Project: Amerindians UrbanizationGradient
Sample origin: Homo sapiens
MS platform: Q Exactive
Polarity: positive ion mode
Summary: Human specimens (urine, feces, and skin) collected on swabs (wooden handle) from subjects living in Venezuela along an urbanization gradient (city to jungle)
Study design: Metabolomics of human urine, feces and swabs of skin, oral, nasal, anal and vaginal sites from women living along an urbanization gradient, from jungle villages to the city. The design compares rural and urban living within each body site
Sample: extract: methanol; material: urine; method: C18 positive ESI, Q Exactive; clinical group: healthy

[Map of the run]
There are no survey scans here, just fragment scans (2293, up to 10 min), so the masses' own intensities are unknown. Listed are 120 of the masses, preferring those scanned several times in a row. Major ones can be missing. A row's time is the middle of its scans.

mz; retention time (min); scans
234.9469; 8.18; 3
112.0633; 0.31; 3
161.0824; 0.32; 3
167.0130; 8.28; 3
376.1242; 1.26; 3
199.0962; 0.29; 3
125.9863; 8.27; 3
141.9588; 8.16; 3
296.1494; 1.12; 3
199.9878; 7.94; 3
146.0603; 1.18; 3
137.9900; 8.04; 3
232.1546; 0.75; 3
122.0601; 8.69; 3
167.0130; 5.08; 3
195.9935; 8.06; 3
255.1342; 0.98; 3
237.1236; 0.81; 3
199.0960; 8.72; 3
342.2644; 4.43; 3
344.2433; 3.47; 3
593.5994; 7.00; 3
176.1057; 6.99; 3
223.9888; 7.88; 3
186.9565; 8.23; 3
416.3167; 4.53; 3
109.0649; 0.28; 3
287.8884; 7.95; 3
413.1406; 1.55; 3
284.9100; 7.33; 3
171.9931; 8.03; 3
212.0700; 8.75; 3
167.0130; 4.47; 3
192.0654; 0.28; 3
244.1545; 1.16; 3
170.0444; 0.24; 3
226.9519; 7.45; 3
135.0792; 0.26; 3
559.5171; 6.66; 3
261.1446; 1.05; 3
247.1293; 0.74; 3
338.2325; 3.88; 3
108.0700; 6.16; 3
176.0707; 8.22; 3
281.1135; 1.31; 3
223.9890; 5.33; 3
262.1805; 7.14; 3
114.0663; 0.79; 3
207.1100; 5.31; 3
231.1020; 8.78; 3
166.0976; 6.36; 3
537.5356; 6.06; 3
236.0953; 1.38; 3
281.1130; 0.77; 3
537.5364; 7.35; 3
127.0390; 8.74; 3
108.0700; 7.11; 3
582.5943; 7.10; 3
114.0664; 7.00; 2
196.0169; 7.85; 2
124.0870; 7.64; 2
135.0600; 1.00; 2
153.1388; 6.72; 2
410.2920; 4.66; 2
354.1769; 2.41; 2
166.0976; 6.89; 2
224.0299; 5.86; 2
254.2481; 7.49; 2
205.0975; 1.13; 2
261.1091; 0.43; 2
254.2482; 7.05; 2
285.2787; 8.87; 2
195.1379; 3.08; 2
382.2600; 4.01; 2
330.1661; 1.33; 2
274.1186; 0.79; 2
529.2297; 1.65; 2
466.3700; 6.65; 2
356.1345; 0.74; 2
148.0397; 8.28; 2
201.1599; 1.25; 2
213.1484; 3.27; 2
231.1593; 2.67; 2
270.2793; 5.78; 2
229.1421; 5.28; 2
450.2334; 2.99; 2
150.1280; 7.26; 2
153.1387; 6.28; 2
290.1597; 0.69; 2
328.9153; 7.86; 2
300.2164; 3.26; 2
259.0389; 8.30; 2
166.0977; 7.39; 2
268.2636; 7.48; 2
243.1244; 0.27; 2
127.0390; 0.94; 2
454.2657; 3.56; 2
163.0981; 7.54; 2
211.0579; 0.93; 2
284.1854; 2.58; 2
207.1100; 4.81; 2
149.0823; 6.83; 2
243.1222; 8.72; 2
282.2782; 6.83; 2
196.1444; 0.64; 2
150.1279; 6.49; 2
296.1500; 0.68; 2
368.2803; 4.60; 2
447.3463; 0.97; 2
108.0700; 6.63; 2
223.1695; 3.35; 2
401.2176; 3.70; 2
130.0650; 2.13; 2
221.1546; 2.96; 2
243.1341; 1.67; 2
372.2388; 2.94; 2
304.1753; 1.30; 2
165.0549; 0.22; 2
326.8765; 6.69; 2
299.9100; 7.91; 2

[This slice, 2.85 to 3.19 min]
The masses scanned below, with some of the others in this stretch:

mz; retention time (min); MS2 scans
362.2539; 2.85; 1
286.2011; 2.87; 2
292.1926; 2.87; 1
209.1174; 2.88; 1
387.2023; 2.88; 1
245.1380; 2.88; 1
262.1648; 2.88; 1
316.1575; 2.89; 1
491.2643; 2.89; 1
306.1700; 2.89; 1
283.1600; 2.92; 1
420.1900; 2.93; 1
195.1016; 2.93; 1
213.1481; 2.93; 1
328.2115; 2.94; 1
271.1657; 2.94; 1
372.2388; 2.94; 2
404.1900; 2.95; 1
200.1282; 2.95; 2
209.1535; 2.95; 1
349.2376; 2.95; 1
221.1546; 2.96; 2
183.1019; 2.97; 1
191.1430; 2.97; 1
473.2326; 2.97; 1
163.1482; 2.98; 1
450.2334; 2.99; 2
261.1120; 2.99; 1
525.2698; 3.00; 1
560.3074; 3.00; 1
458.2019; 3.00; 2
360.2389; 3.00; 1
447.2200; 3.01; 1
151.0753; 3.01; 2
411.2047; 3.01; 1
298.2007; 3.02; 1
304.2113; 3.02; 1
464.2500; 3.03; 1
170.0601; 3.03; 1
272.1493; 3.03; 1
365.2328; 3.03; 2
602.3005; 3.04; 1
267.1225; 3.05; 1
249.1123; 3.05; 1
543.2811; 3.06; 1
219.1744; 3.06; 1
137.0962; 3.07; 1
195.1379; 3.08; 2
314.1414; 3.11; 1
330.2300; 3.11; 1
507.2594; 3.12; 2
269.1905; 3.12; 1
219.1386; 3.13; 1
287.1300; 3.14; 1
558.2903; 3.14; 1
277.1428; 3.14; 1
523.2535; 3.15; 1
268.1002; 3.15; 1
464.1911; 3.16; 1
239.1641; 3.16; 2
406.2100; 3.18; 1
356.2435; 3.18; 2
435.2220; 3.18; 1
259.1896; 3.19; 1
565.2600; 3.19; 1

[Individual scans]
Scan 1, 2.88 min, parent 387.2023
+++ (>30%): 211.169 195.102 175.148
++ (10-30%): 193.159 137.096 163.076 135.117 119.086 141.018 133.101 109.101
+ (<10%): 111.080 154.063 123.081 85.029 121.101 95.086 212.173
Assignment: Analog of 2-Cyclohexen-1-one, 3-[3-(beta-D-glucopyranosyloxy)butyl]-2,4,4-trimethyl- (CC(CC=C1C(C)C(=O)CCC1(C)C)OC1OC(CO)C(O)C(O)C1O); mass difference +13.9793, +O -H2. That gives C19H30O8 ([M+H]+). Most simply CH2 oxidized to a carbonyl, position undetermined. The link is tentative.
Fragment ions: 85.029 C4H5O2+; 95.086 C7H11+; 109.101 C8H13+; 111.080 C7H11O+; 119.086 C9H11+; 121.101 C9H13+; 123.081 C8H11O+; 133.101 C10H13+; 135.117 C10H15+; 137.096 C9H13O+; 141.018 C6H5O4+; 175.148 C13H19+; 193.159 C13H21O+; 211.169 C13H23O2+

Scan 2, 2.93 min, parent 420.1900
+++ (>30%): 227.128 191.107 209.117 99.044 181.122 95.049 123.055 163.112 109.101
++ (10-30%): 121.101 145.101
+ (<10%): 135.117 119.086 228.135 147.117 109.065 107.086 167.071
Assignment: C18H30NO10+; most likely C18H26O10 as [M+NH4]+. No structure assigned.
Fragment ions: 95.049 C6H7O+; 99.044 C5H7O2+; 107.086 C8H11+; 109.065 C7H9O+; 109.101 C8H13+; 119.086 C9H11+; 121.101 C9H13+; 135.117 C10H15+; 145.101 C11H13+; 147.117 C11H15+; 163.112 C11H15O+; 167.071 C9H11O3+; 181.122 C11H17O2+; 191.107 C12H15O2+; 209.117 C12H17O3+; 227.128 C12H19O4+

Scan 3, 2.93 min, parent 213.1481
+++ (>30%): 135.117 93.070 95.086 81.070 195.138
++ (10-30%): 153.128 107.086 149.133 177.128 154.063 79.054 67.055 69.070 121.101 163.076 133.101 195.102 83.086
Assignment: Ion formula C12H21O3+; adduct and structure open.
Fragment ions: 67.055 C5H7+; 69.070 C5H9+; 79.054 C6H7+; 81.070 C6H9+; 83.086 C6H11+; 93.070 C7H9+; 95.086 C7H11+; 107.086 C8H11+; 121.101 C9H13+ loss of C3H8O3; 133.101 C10H13+; 135.117 C10H15+ loss of C2H6O3; 149.133 C11H17+ loss of CH2O2 + H2O; 153.128 C10H17O+ loss of C2H4O2; 177.128 C12H17O+ loss of 2 H2O; 195.138 C12H19O2+ loss of H2O

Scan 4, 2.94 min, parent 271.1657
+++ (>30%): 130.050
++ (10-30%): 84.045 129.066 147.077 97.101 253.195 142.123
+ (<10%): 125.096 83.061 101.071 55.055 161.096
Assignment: C13H23N2O4+; most likely C13H22N2O4 as [M+H]+. No structure assigned. Likely class: Carboxylic acids and derivatives.
Fragment ions: 55.055 C4H7+; 83.061 C4H7N2+; 84.045 C4H6NO+; 97.101 C7H13+; 101.071 C4H9N2O+; 125.096 C8H13O+; 129.066 C5H9N2O2+; 130.050 C5H8NO3+; 142.123 C8H16NO+; 147.077 C5H11N2O3+; 161.096 C11H13O+

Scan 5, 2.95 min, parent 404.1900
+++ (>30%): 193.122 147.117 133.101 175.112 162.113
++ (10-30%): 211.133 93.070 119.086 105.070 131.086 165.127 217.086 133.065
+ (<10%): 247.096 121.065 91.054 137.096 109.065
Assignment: Ion formula C18H30NO9+; adduct and structure open.
Fragment ions: 91.054 C7H7+; 93.070 C7H9+; 105.070 C8H9+; 109.065 C7H9O+; 119.086 C9H11+; 121.065 C8H9O+; 131.086 C10H11+; 133.065 C9H9O+; 133.101 C10H13+; 137.096 C9H13O+; 147.117 C11H15+; 162.113 C7H16NO3+; 165.127 C11H17O+; 175.112 C12H15O+; 193.122 C12H17O2+; 211.133 C12H19O3+; 217.086 C13H13O3+

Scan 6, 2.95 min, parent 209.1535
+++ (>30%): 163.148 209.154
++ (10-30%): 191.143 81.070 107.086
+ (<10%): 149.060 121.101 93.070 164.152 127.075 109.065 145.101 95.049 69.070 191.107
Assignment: Ion formula C13H21O2+; adduct and structure open.
Fragment ions: 69.070 C5H9+; 81.070 C6H9+; 93.070 C7H9+; 95.049 C6H7O+; 107.086 C8H11+; 109.065 C7H9O+; 121.101 C9H13+ loss of C4H8O2; 127.075 C7H11O2+ loss of C6H10; 145.101 C11H13+; 163.148 C12H19+ loss of CH2O2; 191.143 C13H19O+ loss of H2O; 209.154 C13H21O2+ precursor

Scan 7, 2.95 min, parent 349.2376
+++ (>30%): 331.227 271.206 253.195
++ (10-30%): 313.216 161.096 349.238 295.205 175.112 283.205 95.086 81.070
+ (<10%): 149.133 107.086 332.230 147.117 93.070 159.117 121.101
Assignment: Ion formula C21H33O4+; adduct and structure open. Likely class: Steroids and steroid derivatives. May be an in-source fragment.
Fragment ions: 81.070 C6H9+; 93.070 C7H9+; 95.086 C7H11+; 107.086 C8H11+; 121.101 C9H13+; 147.117 C11H15+; 149.133 C11H17+; 159.117 C12H15+; 161.096 C11H13O+; 175.112 C12H15O+; 253.195 C19H25+; 271.206 C19H27O+ loss of C2H6O3; 283.205 C20H27O+; 295.205 C21H27O+ loss of 3 H2O; 313.216 C21H29O2+ loss of 2 H2O; 331.227 C21H31O3+ loss of H2O; 349.238 C21H33O4+ precursor

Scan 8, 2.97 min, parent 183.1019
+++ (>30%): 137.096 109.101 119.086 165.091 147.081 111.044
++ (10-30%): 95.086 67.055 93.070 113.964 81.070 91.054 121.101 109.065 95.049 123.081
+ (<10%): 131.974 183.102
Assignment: C10H15O3+; most likely C10H14O3 as [M+H]+. No structure assigned.
Fragment ions: 67.055 C5H7+; 81.070 C6H9+; 91.054 C7H7+ loss of C3H8O3; 93.070 C7H9+ loss of C3H6O3; 95.049 C6H7O+ loss of C4H8O2; 95.086 C7H11+ loss of C3H4O3; 109.065 C7H9O+ loss of C3H6O2; 109.101 C8H13+ loss of C2H2O3; 111.044 C6H7O2+ loss of C4H8O; 119.086 C9H11+ loss of CH2O2 + H2O; 121.101 C9H13+ loss of CH2O3; 123.081 C8H11O+ loss of C2H4O2; 137.096 C9H13O+ loss of CH2O2; 147.081 C10H11O+ loss of 2 H2O; 165.091 C10H13O2+ loss of H2O; 183.102 C10H15O3+ precursor

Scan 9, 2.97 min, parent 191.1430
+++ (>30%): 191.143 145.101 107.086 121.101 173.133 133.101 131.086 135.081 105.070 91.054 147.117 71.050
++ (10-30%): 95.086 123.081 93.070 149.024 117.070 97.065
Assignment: Ion formula C13H19O+; adduct and structure open.
Fragment ions: 71.050 C4H7O+; 91.054 C7H7+; 93.070 C7H9+ loss of C6H10O; 95.086 C7H11+ loss of C6H8O; 97.065 C6H9O+ loss of C7H10; 105.070 C8H9+ loss of C5H10O; 107.086 C8H11+ loss of C5H8O; 117.070 C9H9+ loss of C4H10O; 121.101 C9H13+ loss of C4H6O; 123.081 C8H11O+ loss of C5H8; 131.086 C10H11+ loss of C3H8O; 133.101 C10H13+ loss of C3H6O; 135.081 C9H11O+ loss of C4H8; 145.101 C11H13+ loss of C2H6O; 147.117 C11H15+ loss of C2H4O; 173.133 C13H17+ loss of H2O; 191.143 C13H19O+ precursor

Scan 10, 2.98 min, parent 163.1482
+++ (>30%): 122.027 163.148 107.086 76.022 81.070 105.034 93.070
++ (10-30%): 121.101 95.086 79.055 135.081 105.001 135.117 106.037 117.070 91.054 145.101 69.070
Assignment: Ion formula C12H19+; adduct and structure open.

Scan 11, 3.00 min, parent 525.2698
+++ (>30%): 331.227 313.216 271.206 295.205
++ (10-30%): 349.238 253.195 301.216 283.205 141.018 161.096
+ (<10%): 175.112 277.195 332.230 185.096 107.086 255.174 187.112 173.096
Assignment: C27H41O10+; most likely C27H40O10 as [M+H]+. No structure assigned. Likely class: Steroids and steroid derivatives.
Chance of each structure: 0.17 CC12CC(=O)C3C(CCC4CC(OC5OC(C(=O)O)C(O)C(O)C5O)CCC43C)C1CCC2C(=O)CO as [M+H]+; 0.11 Cortolone-3-glucuronide, CC12CC(OC3OC(C(=O)O)C(O)C(O)C3O)CCC1CCC1C2C(=O)CC2(C)C1CCC2(O)C(O)CO as [M+H-H2O]+; 0.10 CC12CC(=O)C3C(CCC4CC(O)CCC43C)C1CCC2C(=O)COC1OC(C(=O)O)C(O)C(O)C1O as [M+H]+; 0.62 none of these
Fragment ions: 107.086 C8H11+; 141.018 C6H5O4+; 161.096 C11H13O+; 173.096 C12H13O+; 175.112 C12H15O+; 185.096 C13H13O+; 187.112 C13H15O+; 253.195 C19H25+; 255.174 C18H23O+; 271.206 C19H27O+; 277.195 C21H25+; 283.205 C20H27O+; 295.205 C21H27O+; 301.216 C20H29O2+; 313.216 C21H29O2+; 331.227 C21H31O3+; 349.238 C21H33O4+

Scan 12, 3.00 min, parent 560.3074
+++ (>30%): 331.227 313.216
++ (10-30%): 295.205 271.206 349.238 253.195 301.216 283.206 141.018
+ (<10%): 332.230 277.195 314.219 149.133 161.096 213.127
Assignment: C27H46NO11+; most likely C27H42O11 as [M+NH4]+. No structure assigned. Likely class: Steroids and steroid derivatives.
Chance of each structure for C27H42O11 [M+NH4]+: 0.12 CC12CCC(OC3OC(C(=O)O)C(O)C(O)C3O)CC1CCC1C2C(O)CC2(C)C1CCC2(O)C(=O)CO; 0.09 Cortolone-3-glucuronide, CC12CC(OC3OC(C(=O)O)C(O)C(O)C3O)CCC1CCC1C2C(=O)CC2(C)C1CCC2(O)C(O)CO; 0.79 none of these
Fragment ions: 141.018 C6H5O4+; 149.133 C11H17+; 161.096 C11H13O+; 213.127 C15H17O+; 253.195 C19H25+; 271.206 C19H27O+; 277.195 C21H25+; 283.206 C20H27O+; 295.205 C21H27O+; 301.216 C20H29O2+; 331.227 C21H31O3+; 349.238 C21H33O4+

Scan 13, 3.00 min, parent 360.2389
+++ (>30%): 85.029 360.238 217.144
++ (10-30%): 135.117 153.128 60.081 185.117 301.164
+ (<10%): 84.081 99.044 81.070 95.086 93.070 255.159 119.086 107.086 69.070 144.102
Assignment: Lipid: CAR 11:1;O2 (C18H33NO6, [M+H]+). Only the carbons, unsaturation and extra oxygens of the chain are known.
Fragment ions: 60.081 C3H10N+; 69.070 C5H9+; 81.070 C6H9+; 84.081 C5H10N+; 85.029 C4H5O2+; 93.070 C7H9+; 95.086 C7H11+; 99.044 C5H7O2+; 107.086 C8H11+; 119.086 C9H11+; 135.117 C10H15+; 144.102 C7H14NO2+; 153.128 C10H17O+; 185.117 C10H17O3+; 217.144 C11H21O4+; 255.159 C14H23O4+; 301.164 C15H25O6+ loss of C3H9N; 360.238 C18H34NO6+ precursor

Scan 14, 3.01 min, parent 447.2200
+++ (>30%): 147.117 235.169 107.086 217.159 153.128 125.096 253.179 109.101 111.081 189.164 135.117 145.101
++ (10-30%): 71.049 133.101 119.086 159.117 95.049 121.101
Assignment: Ion formula C21H35O10+; adduct and structure open.
Fragment ions: 71.049 C4H7O+; 95.049 C6H7O+; 107.086 C8H11+; 109.101 C8H13+; 111.081 C7H11O+; 119.086 C9H11+; 121.101 C9H13+; 125.096 C8H13O+; 133.101 C10H13+; 135.117 C10H15+; 145.101 C11H13+; 147.117 C11H15+; 153.128 C10H17O+; 159.117 C12H15+; 189.164 C14H21+; 217.159 C15H21O+; 235.169 C15H23O2+

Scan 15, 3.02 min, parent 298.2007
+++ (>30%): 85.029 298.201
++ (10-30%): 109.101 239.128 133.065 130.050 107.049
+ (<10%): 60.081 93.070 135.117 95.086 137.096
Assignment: CAR 9:2, C16H27NO4, [M+H]+; acylcarnitine by its class-specific fragments.
Fragment ions: 60.081 C3H10N+; 85.029 C4H5O2+; 93.070 C7H9+; 95.086 C7H11+; 107.049 C7H7O+; 109.101 C8H13+; 130.050 C5H8NO3+; 133.065 C9H9O+; 135.117 C10H15+; 137.096 C9H13O+; 239.128 C13H19O4+ loss of C3H9N; 298.201 C16H28NO4+ precursor

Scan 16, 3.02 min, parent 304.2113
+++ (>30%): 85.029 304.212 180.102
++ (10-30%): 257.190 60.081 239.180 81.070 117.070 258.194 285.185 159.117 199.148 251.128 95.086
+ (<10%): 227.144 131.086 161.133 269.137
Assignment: CAR 8:0;O, C15H29NO5, [M+H]+; acylcarnitine by its class-specific fragments.
Fragment ions: 60.081 C3H10N+; 81.070 C6H9+; 85.029 C4H5O2+; 95.086 C7H11+; 117.070 C9H9+; 131.086 C10H11+; 159.117 C12H15+; 161.133 C12H17+; 304.212 C15H30NO5+ precursor

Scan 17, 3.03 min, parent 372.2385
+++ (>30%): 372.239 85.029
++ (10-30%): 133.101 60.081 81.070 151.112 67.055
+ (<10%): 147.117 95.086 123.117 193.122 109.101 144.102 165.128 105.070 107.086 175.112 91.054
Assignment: [M+H]+ of CAR 12:2;O2, C19H33NO6 (rule-based lipid annotation). The places of the oxygens and of any double bond are not determined.
Fragment ions: 60.081 C3H10N+; 67.055 C5H7+; 81.070 C6H9+; 85.029 C4H5O2+; 91.054 C7H7+; 95.086 C7H11+; 105.070 C8H9+; 107.086 C8H11+; 109.101 C8H13+; 123.117 C9H15+; 133.101 C10H13+; 144.102 C7H14NO2+; 147.117 C11H15+; 151.112 C10H15O+; 165.128 C11H17O+; 175.112 C12H15O+; 193.122 C12H17O2+; 372.239 C19H34NO6+ precursor

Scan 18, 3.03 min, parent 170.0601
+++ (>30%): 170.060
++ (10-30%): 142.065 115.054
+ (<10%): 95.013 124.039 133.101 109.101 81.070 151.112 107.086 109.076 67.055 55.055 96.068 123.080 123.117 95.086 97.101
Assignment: Ion formula C11H8NO+; adduct and structure open.
Fragment ions: 115.054 C9H7+ loss of C2HNO; 142.065 C10H8N+ loss of CO; 170.060 C11H8NO+ precursor

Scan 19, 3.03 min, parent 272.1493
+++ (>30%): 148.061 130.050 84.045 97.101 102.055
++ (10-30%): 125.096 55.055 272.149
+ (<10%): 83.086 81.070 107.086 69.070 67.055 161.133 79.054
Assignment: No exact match. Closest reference: 3-hydroxylauroyl glutamic acid, CCCCCCCCCC(O)CC(=O)NC(CCC(=O)O)C(=O)O ([M+H-H2O]+ 328.2118), shifted by -56.0626 (-C4H8). Ion formula C13H22NO5+. Treat the relationship as a lead only.
Fragment ions: 55.055 C4H7+; 67.055 C5H7+; 69.070 C5H9+; 79.054 C6H7+; 81.070 C6H9+; 83.086 C6H11+; 84.045 C4H6NO+; 97.101 C7H13+; 102.055 C4H8NO2+; 107.086 C8H11+; 125.096 C8H13O+; 130.050 C5H8NO3+; 148.061 C5H10NO4+; 272.149 C13H22NO5+ precursor

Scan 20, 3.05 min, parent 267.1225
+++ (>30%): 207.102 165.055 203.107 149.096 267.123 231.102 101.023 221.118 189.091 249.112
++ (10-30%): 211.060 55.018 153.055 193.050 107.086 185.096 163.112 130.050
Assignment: Tentative composition C14H19O5+.
Fragment ions: 55.018 C3H3O+; 101.023 C4H5O3+; 107.086 C8H11+; 149.096 C10H13O+; 153.055 C8H9O3+; 163.112 C11H15O+; 165.055 C9H9O3+; 185.096 C13H13O+; 189.091 C12H13O2+ loss of C2H6O3; 193.050 C10H9O4+ loss of C4H10O; 203.107 C13H15O2+ loss of CH2O2 + H2O; 207.102 C12H15O3+ loss of C2H4O2; 211.060 C10H11O5+ loss of C4H8; 221.118 C13H17O3+ loss of CH2O2; 231.102 C14H15O3+ loss of 2 H2O; 249.112 C14H17O4+ loss of H2O; 267.123 C14H19O5+ precursor

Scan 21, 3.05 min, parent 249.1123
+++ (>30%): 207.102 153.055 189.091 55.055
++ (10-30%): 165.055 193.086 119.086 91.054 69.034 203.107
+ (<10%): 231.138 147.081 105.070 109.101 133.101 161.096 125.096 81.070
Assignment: Ion formula C14H17O4+; adduct and structure open.
Fragment ions: 55.055 C4H7+; 69.034 C4H5O+; 81.070 C6H9+; 91.054 C7H7+; 105.070 C8H9+; 109.101 C8H13+; 119.086 C9H11+; 125.096 C8H13O+; 133.101 C10H13+; 147.081 C10H11O+; 153.055 C8H9O3+ loss of C6H8O; 161.096 C11H13O+ loss of C3H4O3; 165.055 C9H9O3+ loss of C5H8O; 189.091 C12H13O2+ loss of C2H4O2; 193.086 C11H13O3+ loss of C3H4O; 203.107 C13H15O2+ loss of CH2O2; 207.102 C12H15O3+ loss of C2H2O

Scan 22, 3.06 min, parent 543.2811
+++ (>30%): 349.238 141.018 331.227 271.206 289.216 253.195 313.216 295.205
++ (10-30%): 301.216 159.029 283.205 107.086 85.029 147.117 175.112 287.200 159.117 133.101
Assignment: Comes out with scan 12, and together they fit one molecule, C27H42O11, as [M+NH4]+ there and [M+H]+ here. The ion is then C27H43O11+.
Chance of each structure for C27H42O11 [M+H]+: 0.16 CC12CCC(OC3OC(C(=O)O)C(O)C(O)C3O)CC1CCC1C2C(=O)CC2(C)C1CCC2(O)C(O)CO; 0.07 Cortolone-3-glucuronide, CC12CC(OC3OC(C(=O)O)C(O)C(O)C3O)CCC1CCC1C2C(=O)CC2(C)C1CCC2(O)C(O)CO; 0.04 CC12CCC(O)CC1CCC1C2C(O)CC2(C)C1CCC2(O)C(=O)COC1OC(C(=O)O)C(O)C(O)C1O; 0.73 none of these
Fragment ions: 85.029 C4H5O2+; 107.086 C8H11+; 133.101 C10H13+; 141.018 C6H5O4+; 147.117 C11H15+; 159.029 C6H7O5+; 159.117 C12H15+; 175.112 C12H15O+; 253.195 C19H25+; 271.206 C19H27O+; 283.205 C20H27O+; 287.200 C19H27O2+; 289.216 C19H29O2+; 295.205 C21H27O+; 301.216 C20H29O2+; 313.216 C21H29O2+; 331.227 C21H31O3+; 349.238 C21H33O4+

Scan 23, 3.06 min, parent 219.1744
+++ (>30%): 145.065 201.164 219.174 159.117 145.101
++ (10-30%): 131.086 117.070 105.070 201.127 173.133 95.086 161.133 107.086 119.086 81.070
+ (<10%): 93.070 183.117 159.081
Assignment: Ion formula C15H23O+; adduct and structure open.
Fragment ions: 81.070 C6H9+; 93.070 C7H9+; 95.086 C7H11+; 105.070 C8H9+; 107.086 C8H11+; 117.070 C9H9+; 119.086 C9H11+; 131.086 C10H11+ loss of C5H12O; 145.101 C11H13+ loss of C4H10O; 159.117 C12H15+ loss of C3H8O; 161.133 C12H17+ loss of C3H6O; 173.133 C13H17+ loss of C2H6O; 201.164 C15H21+ loss of H2O; 219.174 C15H23O+ precursor

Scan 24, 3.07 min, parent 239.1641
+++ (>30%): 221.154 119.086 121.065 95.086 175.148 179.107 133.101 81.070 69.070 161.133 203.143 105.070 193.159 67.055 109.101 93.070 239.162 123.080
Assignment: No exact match. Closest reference: 5-hydroxyculmorin, CC1(C)C(O)CCC2(C)C3C(O)CC2(C)C(O)C31 ([M+H-H2O]+ 237.1849), shifted by +1.9793 (+O -CH2). Ion formula C14H23O3+. The formula is firmer than the structure.
Fragment ions: 67.055 C5H7+; 69.070 C5H9+; 81.070 C6H9+; 93.070 C7H9+; 95.086 C7H11+; 105.070 C8H9+; 109.101 C8H13+; 119.086 C9H11+; 121.065 C8H9O+; 123.080 C8H11O+; 133.101 C10H13+; 161.133 C12H17+ loss of C2H6O3; 175.148 C13H19+ loss of CH2O2 + H2O; 193.159 C13H21O+ loss of CH2O2; 203.143 C14H19O+ loss of 2 H2O; 221.154 C14H21O2+ loss of H2O; 239.162 C14H23O3+ precursor

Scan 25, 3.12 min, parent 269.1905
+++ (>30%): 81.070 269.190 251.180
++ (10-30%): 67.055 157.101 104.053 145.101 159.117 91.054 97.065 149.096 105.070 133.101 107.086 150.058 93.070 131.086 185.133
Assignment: Ion formula C19H25O+; adduct and structure open. May be an in-source fragment.
Fragment ions: 67.055 C5H7+; 81.070 C6H9+; 91.054 C7H7+; 93.070 C7H9+; 97.065 C6H9O+; 105.070 C8H9+; 107.086 C8H11+; 131.086 C10H11+; 133.101 C10H13+; 145.101 C11H13+; 149.096 C10H13O+; 157.101 C12H13+; 159.117 C12H15+; 185.133 C14H17+ loss of C5H8O; 251.180 C19H23+ loss of H2O; 269.190 C19H25O+ precursor

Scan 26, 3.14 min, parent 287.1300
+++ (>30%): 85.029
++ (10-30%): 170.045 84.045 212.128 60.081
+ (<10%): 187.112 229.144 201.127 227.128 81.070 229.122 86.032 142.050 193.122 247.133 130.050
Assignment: Small ions: 85.029 C4H5O2+, 84.045 C4H6NO+, 60.081 C3H10N+. Often a marker: 85.029 (the acylcarnitine marker); isomers are possible. Formula: undetermined. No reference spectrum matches.

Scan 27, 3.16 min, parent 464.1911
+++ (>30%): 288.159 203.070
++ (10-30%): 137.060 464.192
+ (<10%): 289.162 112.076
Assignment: C23H30NO9+; most likely C23H29NO9 as [M+H]+. No structure assigned. Likely class: Organooxygen compounds.
Chance of each structure for C23H29NO9 [M+H]+: 0.21 COc1cc(C=CC=CC(=O)N2CCCCC2)ccc1OC1OC(C(=O)O)C(O)C(O)C1O (in silico); 0.03 COc1ccc(C=CC=CC(=O)N2CCCCC2)cc1OC1OC(C(=O)O)C(O)C(O)C1O (in silico); 0.76 none of these
Fragment ions: 112.076 C6H10NO+; 137.060 C8H9O2+; 203.070 C12H11O3+; 288.159 C17H22NO3+; 464.192 C23H30NO9+ precursor

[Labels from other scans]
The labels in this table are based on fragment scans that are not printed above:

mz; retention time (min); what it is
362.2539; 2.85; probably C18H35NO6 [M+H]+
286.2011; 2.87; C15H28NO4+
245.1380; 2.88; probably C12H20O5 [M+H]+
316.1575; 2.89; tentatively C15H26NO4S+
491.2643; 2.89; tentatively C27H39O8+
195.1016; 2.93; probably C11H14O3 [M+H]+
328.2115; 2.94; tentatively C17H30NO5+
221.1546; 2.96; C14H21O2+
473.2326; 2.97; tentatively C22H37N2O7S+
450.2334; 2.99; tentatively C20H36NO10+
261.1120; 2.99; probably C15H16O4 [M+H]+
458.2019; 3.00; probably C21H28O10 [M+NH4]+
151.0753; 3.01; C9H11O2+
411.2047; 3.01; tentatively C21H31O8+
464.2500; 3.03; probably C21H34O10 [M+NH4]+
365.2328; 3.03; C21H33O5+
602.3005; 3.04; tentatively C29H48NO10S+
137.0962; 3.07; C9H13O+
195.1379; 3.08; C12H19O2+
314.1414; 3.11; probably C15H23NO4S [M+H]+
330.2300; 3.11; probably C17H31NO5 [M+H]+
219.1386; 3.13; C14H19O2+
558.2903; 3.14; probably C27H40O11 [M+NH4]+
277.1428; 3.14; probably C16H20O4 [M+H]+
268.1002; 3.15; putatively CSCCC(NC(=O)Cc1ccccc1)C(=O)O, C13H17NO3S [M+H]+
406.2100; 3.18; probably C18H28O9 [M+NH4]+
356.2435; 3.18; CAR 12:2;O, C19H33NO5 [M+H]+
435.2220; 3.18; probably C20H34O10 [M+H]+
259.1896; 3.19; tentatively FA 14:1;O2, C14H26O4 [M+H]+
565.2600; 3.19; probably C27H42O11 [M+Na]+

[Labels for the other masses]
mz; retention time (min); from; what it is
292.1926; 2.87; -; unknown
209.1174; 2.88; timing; probably [M+H-2H2O]+ of the molecule that gives 245.1380 (C12H20O5)
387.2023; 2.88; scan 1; probably C19H30O8 [M+H]+
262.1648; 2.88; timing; probably [M+NH4]+ of the molecule that gives 245.1380 (C12H20O5)
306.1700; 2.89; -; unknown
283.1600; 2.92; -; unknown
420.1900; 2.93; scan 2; probably C18H26O10 [M+NH4]+
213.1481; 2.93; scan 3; C12H21O3+
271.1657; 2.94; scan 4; probably C13H22N2O4 [M+H]+
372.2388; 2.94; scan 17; CAR 12:2;O2, C19H33NO6 [M+H]+
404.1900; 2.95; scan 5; C18H30NO9+
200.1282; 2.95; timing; probably [M+NH4]+ of the molecule that gives 183.1019 (C10H14O3)
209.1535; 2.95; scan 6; C13H21O2+
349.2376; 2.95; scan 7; C21H33O4+
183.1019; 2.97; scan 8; probably C10H14O3 [M+H]+
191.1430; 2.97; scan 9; C13H19O+
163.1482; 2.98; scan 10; probably C12H19+
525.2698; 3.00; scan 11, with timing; probably [M+H-H2O]+ of the molecule that gives 543.2811 (C27H42O11)
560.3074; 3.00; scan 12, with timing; probably [M+NH4]+ of the molecule that gives 543.2811 (C27H42O11)
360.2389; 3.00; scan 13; CAR 11:1;O2, C18H33NO6 [M+H]+
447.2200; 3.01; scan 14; C21H35O10+
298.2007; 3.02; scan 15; CAR 9:2, C16H27NO4 [M+H]+
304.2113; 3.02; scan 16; CAR 8:0;O, C15H29NO5 [M+H]+
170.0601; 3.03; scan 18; C11H8NO+
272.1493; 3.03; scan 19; C13H22NO5+
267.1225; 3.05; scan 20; tentatively C14H19O5+
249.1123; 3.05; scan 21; C14H17O4+
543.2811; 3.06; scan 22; probably C27H42O11 [M+H]+
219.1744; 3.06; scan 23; C15H23O+
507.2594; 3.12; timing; probably [M+H-2H2O]+ of the molecule that gives 543.2811 (C27H42O11)
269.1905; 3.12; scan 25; C19H25O+
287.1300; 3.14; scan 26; unknown
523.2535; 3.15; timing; probably [M+H-H2O]+ of the molecule that gives 558.2903 (C27H40O11)
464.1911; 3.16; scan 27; probably C23H29NO9 [M+H]+
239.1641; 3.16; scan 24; C14H23O3+

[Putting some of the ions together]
- At 2.88 min, 3 masses probably come from one molecule, C12H20O5: 245.1380 [M+H]+, 262.1648 [M+NH4]+ and 209.1174 [M+H-2H2O]+.
- At 2.97 min, 2 masses probably come from one molecule, C10H14O3: 183.1019 [M+H]+ and 200.1282 [M+NH4]+.
- At 3.06 min, 4 masses probably come from one molecule, C27H42O11: 543.2811 [M+H]+, 560.3074 [M+NH4]+, 525.2698 [M+H-H2O]+ and 507.2594 [M+H-2H2O]+.
- At 3.14 min, 2 masses probably come from one molecule, C27H40O11: 558.2903 [M+NH4]+ and 523.2535 [M+H-H2O]+.